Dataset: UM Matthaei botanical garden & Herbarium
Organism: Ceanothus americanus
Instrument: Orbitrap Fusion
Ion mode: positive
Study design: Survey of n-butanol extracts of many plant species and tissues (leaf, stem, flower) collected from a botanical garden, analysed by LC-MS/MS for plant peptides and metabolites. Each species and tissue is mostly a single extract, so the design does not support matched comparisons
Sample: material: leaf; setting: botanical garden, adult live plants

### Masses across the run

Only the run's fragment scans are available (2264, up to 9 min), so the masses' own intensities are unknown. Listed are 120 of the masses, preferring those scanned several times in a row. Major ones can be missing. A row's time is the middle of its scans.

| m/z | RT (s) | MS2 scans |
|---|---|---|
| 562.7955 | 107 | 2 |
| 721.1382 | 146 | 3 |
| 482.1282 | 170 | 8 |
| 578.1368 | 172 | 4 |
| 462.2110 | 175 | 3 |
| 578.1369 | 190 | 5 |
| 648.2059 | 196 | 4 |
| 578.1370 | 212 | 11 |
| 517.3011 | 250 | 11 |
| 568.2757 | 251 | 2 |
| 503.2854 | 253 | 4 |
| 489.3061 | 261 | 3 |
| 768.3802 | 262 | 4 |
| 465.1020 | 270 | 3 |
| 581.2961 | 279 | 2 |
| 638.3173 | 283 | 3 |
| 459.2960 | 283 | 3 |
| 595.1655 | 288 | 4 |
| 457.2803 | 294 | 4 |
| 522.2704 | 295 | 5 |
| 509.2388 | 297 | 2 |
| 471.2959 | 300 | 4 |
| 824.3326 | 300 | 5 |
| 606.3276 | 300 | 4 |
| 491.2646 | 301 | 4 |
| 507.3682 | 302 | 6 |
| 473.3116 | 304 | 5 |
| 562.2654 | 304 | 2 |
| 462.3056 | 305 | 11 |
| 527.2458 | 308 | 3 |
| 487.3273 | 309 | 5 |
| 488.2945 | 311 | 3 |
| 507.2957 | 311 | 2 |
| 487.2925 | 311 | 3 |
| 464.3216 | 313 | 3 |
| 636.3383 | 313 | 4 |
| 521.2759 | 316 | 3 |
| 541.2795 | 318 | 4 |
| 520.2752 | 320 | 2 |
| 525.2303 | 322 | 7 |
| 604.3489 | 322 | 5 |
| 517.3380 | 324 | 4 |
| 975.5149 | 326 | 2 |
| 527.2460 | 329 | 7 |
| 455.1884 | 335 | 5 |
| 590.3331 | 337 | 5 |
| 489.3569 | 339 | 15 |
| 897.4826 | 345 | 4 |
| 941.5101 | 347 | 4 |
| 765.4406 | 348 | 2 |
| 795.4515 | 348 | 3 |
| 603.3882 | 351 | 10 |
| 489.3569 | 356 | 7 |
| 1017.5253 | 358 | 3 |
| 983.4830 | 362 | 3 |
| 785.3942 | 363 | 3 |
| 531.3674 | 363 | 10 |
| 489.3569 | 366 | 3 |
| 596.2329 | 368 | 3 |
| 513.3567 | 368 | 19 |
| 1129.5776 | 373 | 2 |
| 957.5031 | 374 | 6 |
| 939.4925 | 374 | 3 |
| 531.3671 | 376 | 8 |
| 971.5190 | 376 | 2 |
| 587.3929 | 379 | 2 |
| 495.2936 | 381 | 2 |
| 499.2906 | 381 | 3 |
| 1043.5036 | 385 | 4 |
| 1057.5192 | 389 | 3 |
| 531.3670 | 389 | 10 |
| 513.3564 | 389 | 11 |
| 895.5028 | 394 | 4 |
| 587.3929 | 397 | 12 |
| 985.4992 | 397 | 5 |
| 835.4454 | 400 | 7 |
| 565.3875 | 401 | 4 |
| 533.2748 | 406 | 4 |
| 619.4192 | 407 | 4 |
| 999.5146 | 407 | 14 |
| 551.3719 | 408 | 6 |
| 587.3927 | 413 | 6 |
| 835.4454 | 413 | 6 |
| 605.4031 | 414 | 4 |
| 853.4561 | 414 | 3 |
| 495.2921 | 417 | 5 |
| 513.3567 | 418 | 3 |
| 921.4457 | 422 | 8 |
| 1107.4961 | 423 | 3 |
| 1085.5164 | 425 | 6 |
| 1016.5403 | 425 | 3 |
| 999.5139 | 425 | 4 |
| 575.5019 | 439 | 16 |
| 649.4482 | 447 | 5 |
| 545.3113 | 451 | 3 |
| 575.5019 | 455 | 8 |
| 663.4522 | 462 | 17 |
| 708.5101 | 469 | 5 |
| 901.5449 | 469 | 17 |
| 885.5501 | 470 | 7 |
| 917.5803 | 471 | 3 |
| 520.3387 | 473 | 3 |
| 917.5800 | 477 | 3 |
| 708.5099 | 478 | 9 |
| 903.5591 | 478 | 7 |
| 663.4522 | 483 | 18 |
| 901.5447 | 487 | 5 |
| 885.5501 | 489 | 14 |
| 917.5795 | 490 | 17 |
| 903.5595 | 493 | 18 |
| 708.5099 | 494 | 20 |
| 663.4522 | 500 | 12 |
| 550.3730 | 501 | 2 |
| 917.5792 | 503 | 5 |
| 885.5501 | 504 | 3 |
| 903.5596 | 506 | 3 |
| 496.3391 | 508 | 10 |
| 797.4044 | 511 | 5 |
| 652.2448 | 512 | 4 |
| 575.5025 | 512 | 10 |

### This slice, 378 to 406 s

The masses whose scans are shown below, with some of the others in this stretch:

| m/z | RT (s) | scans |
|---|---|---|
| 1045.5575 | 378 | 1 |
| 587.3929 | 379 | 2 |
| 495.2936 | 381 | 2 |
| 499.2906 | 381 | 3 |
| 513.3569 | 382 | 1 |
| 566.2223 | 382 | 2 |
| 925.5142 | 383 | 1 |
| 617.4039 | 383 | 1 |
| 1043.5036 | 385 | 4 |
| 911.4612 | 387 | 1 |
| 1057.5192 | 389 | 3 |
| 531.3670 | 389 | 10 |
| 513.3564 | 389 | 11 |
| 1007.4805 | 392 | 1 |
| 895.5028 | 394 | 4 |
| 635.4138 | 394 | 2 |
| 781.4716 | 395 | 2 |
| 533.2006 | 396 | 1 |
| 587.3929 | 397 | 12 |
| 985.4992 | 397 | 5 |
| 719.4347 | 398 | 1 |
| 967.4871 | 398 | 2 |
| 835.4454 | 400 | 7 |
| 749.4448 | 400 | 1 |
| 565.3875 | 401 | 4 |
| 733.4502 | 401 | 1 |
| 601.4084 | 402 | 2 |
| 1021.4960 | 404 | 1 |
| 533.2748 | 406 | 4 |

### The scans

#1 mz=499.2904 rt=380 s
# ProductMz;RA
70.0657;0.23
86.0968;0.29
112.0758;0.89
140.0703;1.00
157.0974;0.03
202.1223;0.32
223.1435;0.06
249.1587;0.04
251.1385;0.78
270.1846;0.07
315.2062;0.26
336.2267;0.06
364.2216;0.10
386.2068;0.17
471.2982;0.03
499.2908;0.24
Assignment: C27H39N4O5+; most likely C27H38N4O5 as [M+H]+. No structure assigned. (p = 0.89). Class: Polypeptides.
Structure candidates for C27H38N4O5 [M+H]+, most likely first:
- CC(=O)N1CCCC1C(=O)NC1C(=O)NC(CC(C)C)C(=O)NC=Cc2ccc(cc2)OC1C(C)C (in silico) 0.15
- CCC(C)C1NC(=O)C(NC(=O)C2CCCN2C(C)=O)C(C(C)C)Oc2ccc(cc2)C=CNC1=O (in silico) 0.07
- none of these 0.78

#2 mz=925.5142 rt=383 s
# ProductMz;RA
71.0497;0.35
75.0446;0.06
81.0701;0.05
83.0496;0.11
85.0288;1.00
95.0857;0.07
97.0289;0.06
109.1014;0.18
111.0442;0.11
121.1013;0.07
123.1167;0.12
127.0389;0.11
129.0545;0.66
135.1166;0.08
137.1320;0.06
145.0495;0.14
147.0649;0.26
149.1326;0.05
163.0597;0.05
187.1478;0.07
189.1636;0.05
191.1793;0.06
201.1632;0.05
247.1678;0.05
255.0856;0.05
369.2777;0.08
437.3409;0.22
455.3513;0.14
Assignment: Ion formula probably C48H77O17+. (p = 0.77)

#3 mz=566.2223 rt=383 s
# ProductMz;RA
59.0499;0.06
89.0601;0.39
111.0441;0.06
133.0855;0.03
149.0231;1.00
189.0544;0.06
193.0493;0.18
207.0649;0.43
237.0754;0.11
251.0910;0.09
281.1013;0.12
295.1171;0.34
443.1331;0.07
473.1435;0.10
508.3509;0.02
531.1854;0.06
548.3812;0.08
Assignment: C27H36NO12+; most likely C27H32O12 as [M+NH4]+. No structure assigned. (p = 0.97) Class: Carboxylic acids and derivatives.

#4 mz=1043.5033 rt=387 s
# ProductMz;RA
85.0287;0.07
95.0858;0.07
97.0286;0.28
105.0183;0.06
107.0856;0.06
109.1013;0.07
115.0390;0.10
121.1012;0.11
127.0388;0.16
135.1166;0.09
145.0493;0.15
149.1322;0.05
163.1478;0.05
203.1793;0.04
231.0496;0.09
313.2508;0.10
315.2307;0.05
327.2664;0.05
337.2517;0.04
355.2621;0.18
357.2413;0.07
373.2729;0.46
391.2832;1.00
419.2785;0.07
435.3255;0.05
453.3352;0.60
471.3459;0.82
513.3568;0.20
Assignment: Ion formula C51H79O22+; adduct and structure open. (p = 0.98) Class: Prenol lipids.

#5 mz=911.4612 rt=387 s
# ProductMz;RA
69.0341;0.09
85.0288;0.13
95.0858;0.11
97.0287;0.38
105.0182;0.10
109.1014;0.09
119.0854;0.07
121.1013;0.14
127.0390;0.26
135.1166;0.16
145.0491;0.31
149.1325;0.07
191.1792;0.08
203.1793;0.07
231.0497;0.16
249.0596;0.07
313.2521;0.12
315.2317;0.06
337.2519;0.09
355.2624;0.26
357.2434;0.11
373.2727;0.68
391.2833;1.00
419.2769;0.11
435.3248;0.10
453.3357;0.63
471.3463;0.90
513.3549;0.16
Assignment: By mass alone: 135.1166 C10H15+, 121.1013 C9H13+, 97.0287 C5H5O2+, 95.0858 C7H11+, 85.0288 C4H5O2+.

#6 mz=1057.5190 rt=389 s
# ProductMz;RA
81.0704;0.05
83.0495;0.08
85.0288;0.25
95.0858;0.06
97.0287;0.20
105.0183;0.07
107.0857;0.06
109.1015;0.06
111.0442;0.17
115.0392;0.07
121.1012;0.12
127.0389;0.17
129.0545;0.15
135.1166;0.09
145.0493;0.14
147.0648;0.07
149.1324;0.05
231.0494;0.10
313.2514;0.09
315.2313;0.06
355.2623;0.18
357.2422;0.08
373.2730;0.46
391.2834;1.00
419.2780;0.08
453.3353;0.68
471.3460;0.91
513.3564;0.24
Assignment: Ion formula probably C52H81O22+. (p = 0.83)

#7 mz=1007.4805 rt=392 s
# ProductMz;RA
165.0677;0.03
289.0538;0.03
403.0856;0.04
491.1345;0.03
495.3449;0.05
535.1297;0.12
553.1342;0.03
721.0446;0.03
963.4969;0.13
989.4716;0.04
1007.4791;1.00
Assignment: Ion formula C49H76NaO20+; adduct and structure open. (p = 0.94).
Structure candidates for C49H76O20 [M+Na]+, most likely first:
- CC(C)=CC1CC(C)(O)C2C3CCC4C5(C)CCC(OC6OCC(O)C(OC7OC(CO)C(O)C(O)C7O)C6OC6OC(COC(=O)CC(=O)O)C(O)C6O)C(C)(C)C5CCC4(C)C34COC2(C4)O1 0.15
- CC1(C)CCC2(C(=O)O)CCC3(C)C(=CCC4C5(C)CCC(OC6OCC(O)C(OC7OCC(O)C(O)C7OC7OC(COC(=O)CC(=O)O)C(O)C(O)C7O)C6O)C(C)(CO)C5CCC43C)C2C1 (in silico) 0.03
- none of these 0.82

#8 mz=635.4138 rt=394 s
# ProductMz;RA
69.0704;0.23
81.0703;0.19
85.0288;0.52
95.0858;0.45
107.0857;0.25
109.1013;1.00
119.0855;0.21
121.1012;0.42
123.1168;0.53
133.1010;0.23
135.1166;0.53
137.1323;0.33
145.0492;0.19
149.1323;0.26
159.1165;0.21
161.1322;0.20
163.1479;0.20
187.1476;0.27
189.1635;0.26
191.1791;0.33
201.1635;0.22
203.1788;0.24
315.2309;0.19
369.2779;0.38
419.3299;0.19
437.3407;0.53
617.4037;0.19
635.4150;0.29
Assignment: C36H59O9+; most likely C36H58O9 as [M+H]+. No structure assigned. (p = 0.83)

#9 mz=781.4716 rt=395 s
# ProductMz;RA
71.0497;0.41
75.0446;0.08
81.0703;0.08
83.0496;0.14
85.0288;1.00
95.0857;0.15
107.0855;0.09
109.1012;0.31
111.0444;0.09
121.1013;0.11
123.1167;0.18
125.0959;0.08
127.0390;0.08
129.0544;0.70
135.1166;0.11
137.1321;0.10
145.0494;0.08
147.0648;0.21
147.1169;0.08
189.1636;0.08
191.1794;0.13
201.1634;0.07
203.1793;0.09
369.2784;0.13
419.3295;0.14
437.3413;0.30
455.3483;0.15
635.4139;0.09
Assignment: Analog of alpha-Hederin (CC1OC(OC2C(OC3CCC4(C)C(CCC5(C)C4CC=C4C6CC(C)(C)CCC6(C(=O)O)CCC45C)C3(C)CO)OCC(O)C2O)C(O)C(O)C1O); mass difference +30.0106, +CH2O. Likely C42H68O13, observed as [M+H]+. The formula is firmer than the structure.

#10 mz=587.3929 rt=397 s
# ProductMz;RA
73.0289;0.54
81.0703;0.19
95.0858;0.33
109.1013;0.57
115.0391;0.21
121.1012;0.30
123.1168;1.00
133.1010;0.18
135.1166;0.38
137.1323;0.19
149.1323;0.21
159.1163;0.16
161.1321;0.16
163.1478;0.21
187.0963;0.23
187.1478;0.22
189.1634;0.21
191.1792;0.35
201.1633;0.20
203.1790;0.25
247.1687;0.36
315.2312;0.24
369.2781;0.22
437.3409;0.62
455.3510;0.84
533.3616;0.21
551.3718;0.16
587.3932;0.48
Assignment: Ion formula C35H55O7+; adduct and structure open. (p = 0.93).
Structure candidates for C35H54O7 [M+H]+, most likely first:
- 18-Dehydroursolic acid 3-arabinoside, CC1=C2C3=CCC4C5(C)CCC(OC6OCC(O)C(O)C6O)C(C)(C)C5CCC4(C)C3(C)CCC2(C(=O)O)CCC1C 0.07
- CC1C2C3=CCC4C5(C)CCC(OC6OCC(O)C(O)C6O)C(C)(C)C5CCC4(C)C3(C)CCC23CCC1(C)OC3=O 0.04
- none of these 0.89

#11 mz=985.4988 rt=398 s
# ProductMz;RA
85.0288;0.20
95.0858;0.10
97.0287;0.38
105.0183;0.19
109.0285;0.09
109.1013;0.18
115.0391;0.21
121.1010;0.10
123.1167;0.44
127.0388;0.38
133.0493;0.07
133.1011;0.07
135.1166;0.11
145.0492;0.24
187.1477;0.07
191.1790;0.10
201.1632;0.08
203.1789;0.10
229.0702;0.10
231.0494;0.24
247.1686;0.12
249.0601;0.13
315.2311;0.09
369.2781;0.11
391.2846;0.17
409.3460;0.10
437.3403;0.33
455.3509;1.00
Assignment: Ion formula C49H77O20+; adduct and structure open. (p = 0.98)

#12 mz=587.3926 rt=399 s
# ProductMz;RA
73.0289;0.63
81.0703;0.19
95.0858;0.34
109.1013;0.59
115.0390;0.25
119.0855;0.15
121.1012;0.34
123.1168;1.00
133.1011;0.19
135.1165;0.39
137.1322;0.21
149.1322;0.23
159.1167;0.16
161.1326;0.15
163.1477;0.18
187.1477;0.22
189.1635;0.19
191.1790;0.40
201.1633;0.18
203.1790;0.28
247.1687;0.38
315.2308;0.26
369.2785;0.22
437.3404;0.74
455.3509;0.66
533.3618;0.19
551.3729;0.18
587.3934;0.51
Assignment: Ion formula C35H55O7+; adduct and structure open. (p = 1.00)

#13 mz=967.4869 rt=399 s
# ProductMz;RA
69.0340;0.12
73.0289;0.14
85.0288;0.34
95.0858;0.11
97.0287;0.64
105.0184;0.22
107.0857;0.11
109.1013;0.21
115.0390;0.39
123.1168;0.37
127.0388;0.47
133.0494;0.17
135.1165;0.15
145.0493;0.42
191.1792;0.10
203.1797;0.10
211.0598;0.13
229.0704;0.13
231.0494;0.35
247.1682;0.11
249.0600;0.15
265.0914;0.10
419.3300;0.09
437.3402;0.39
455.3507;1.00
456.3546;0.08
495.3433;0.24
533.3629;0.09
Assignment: Ion formula probably C47H76NaO19+. This ion alone may not settle the call. (p = 0.82)

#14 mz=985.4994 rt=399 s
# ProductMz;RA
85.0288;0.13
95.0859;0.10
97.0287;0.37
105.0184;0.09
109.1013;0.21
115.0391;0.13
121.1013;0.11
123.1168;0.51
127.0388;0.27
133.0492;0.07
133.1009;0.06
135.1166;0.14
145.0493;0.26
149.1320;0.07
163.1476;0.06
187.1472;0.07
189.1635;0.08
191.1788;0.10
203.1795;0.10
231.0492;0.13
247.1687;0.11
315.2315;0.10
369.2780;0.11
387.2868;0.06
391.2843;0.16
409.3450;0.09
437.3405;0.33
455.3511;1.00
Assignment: C49H77O20+; most likely C49H76O20 as [M+H]+. No structure assigned. (p = 0.96)

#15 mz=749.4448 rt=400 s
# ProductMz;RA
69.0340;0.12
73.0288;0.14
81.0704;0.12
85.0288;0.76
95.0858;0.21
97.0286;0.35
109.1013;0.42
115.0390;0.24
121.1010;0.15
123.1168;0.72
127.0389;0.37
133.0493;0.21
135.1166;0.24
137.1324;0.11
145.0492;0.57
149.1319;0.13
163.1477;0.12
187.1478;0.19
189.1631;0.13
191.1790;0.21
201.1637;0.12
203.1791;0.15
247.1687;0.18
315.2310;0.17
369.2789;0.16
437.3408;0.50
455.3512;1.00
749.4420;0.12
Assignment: Ion formula C41H65O12+; adduct and structure open. (p = 0.96)

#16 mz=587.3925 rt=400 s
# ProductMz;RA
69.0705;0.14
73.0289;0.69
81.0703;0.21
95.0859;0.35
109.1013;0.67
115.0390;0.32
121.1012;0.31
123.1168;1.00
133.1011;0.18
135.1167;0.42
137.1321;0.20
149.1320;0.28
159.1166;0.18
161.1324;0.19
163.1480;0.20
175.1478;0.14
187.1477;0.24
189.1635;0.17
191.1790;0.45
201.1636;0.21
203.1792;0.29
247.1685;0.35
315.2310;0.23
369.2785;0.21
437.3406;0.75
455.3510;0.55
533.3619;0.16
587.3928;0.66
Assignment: Ion formula C35H55O7+; adduct and structure open. (p = 1.00)

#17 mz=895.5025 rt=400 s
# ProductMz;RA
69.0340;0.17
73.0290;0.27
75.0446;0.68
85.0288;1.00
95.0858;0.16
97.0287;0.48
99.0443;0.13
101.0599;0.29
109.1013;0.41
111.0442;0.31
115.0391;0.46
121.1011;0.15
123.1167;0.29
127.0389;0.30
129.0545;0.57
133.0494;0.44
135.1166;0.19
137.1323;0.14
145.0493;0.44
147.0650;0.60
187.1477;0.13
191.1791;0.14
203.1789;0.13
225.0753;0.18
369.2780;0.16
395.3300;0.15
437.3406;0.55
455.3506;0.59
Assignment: Ion formula probably C47H75O16+. (p = 0.82)

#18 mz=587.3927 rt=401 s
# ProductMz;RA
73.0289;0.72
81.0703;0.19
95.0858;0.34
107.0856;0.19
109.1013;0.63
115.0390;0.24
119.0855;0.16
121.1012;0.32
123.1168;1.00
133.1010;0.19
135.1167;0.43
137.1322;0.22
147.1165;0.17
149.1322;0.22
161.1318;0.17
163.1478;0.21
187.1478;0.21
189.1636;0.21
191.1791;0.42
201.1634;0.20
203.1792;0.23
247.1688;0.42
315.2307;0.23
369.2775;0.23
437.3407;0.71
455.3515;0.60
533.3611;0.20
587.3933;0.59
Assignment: Ion formula C35H55O7+; adduct and structure open. (p = 0.93).
Structure candidates for C35H54O7 [M+H]+, most likely first:
- 18-Dehydroursolic acid 3-arabinoside, CC1=C2C3=CCC4C5(C)CCC(OC6OCC(O)C(O)C6O)C(C)(C)C5CCC4(C)C3(C)CCC2(C(=O)O)CCC1C 0.07
- CC1C2C3=CCC4C5(C)CCC(OC6OCC(O)C(O)C6O)C(C)(C)C5CCC4(C)C3(C)CCC23CCC1(C)OC3=O 0.04
- none of these 0.89

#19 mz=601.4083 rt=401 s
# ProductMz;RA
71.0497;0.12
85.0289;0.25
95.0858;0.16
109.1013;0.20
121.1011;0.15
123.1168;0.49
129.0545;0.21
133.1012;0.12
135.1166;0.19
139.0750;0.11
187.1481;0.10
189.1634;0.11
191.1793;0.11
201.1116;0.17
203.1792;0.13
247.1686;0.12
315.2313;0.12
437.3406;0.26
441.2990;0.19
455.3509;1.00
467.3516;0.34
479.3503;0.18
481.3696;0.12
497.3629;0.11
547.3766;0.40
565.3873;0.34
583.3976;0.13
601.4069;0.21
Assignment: Neutral losses: H2O to 583.3976, 2 H2O to 565.3873, 3 H2O to 547.3766, C6H10O4 to 455.3509. C36H57O7+; most likely C36H56O7 as [M+H]+. No structure assigned. (p = 0.78)

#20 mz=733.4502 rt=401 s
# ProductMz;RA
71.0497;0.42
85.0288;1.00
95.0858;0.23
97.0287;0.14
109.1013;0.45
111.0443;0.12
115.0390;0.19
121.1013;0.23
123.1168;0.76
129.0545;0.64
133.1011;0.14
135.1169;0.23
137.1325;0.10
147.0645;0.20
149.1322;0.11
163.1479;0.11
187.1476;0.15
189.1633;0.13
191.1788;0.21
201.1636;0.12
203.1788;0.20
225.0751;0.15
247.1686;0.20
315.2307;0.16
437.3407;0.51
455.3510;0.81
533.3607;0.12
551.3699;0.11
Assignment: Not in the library, but it fragments like alpha-Hederin (CC1OC(OC2C(OC3CCC4(C)C(CCC5(C)C4CC=C4C6CC(C)(C)CCC6(C(=O)O)CCC45C)C3(C)CO)OCC(O)C2O)C(O)C(O)C1O) offset by -18.0106 = -H2O. That gives C41H65O11+. The link is tentative.

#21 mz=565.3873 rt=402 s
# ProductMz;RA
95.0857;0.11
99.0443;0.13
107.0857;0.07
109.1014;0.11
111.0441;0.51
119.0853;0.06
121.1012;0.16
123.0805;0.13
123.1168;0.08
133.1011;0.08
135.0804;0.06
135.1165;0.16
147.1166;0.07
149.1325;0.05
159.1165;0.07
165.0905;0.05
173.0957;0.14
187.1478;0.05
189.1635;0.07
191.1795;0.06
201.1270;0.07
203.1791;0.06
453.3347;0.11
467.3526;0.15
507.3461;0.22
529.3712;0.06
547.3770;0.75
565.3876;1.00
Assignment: Comes out with scan 19, and together they fit one molecule, C36H56O7, as [M+H]+ there and [M+H-2H2O]+ here. So this ion is probably C36H53O5+.

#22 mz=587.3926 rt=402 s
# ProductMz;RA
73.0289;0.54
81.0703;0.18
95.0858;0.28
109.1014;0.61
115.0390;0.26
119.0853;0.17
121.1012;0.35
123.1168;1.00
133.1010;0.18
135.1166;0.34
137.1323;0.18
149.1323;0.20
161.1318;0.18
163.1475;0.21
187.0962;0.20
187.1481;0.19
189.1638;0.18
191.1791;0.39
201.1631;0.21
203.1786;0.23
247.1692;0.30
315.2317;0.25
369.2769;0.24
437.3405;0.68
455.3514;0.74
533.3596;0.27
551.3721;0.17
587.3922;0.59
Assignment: Ion formula C35H55O7+; adduct and structure open. (p = 0.93).
Structure candidates for C35H54O7 [M+H]+, most likely first:
- 18-Dehydroursolic acid 3-arabinoside, CC1=C2C3=CCC4C5(C)CCC(OC6OCC(O)C(O)C6O)C(C)(C)C5CCC4(C)C3(C)CCC2(C(=O)O)CCC1C 0.07
- CC1C2C3=CCC4C5(C)CCC(OC6OCC(O)C(O)C6O)C(C)(C)C5CCC4(C)C3(C)CCC23CCC1(C)OC3=O 0.04
- none of these 0.89

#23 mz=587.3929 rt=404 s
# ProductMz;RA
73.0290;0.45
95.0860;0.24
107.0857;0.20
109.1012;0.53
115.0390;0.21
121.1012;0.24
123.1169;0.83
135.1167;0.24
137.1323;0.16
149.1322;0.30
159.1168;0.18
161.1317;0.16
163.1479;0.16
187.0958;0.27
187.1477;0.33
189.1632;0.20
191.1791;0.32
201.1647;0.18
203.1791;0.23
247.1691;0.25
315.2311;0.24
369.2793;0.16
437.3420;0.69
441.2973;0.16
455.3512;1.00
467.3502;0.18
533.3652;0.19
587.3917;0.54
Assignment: Ion formula C35H55O7+; adduct and structure open. (p = 0.93).
Structure candidates for C35H54O7 [M+H]+, most likely first:
- 18-Dehydroursolic acid 3-arabinoside, CC1=C2C3=CCC4C5(C)CCC(OC6OCC(O)C(O)C6O)C(C)(C)C5CCC4(C)C3(C)CCC2(C(=O)O)CCC1C 0.07
- CC1C2C3=CCC4C5(C)CCC(OC6OCC(O)C(O)C6O)C(C)(C)C5CCC4(C)C3(C)CCC23CCC1(C)OC3=O 0.04
- none of these 0.89

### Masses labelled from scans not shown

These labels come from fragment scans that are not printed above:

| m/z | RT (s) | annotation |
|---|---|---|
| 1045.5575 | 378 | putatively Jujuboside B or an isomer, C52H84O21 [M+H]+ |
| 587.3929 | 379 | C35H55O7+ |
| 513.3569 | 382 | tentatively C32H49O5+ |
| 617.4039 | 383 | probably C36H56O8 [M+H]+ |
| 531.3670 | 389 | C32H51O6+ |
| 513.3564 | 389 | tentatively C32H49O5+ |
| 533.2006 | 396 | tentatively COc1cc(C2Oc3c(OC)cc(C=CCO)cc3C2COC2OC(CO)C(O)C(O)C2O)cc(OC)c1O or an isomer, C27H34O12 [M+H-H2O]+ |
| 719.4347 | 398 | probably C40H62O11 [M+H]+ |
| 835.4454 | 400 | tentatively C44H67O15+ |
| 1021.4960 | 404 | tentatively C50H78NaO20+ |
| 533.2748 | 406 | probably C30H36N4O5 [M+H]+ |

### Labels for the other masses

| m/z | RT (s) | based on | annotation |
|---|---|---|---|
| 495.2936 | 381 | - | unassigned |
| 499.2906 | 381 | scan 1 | probably C27H38N4O5 [M+H]+ |
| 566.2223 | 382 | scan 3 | probably C27H32O12 [M+NH4]+ |
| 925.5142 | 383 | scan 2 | tentatively C48H77O17+ |
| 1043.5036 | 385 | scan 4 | C51H79O22+ |
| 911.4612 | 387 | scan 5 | unassigned |
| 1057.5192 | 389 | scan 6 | tentatively C52H81O22+ |
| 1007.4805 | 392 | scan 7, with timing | probably [M+Na]+ of the molecule that gives 985.4992 (C49H76O20) |
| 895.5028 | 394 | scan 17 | tentatively C47H75O16+ |
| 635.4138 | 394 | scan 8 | probably C36H58O9 [M+H]+ |
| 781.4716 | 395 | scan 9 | probably C42H68O13 [M+H]+ |
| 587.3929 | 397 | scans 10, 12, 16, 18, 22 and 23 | C35H55O7+ |
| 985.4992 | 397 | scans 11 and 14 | probably C49H76O20 [M+H]+ |
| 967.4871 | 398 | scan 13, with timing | tentatively C47H76NaO19+, though it may just be [M+H-H2O]+ of the molecule that gives 985.4992 (C49H76O20) |
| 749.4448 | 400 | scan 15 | C41H65O12+ |
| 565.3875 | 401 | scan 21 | probably C36H52O5 [M+H]+ |
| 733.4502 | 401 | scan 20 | C41H65O11+ |
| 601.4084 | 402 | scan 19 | probably C36H56O7 [M+H]+ |

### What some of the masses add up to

- At 397 s, 2 masses probably come from one molecule, C49H76O20: 985.4992 [M+H]+ and 1007.4805 [M+Na]+.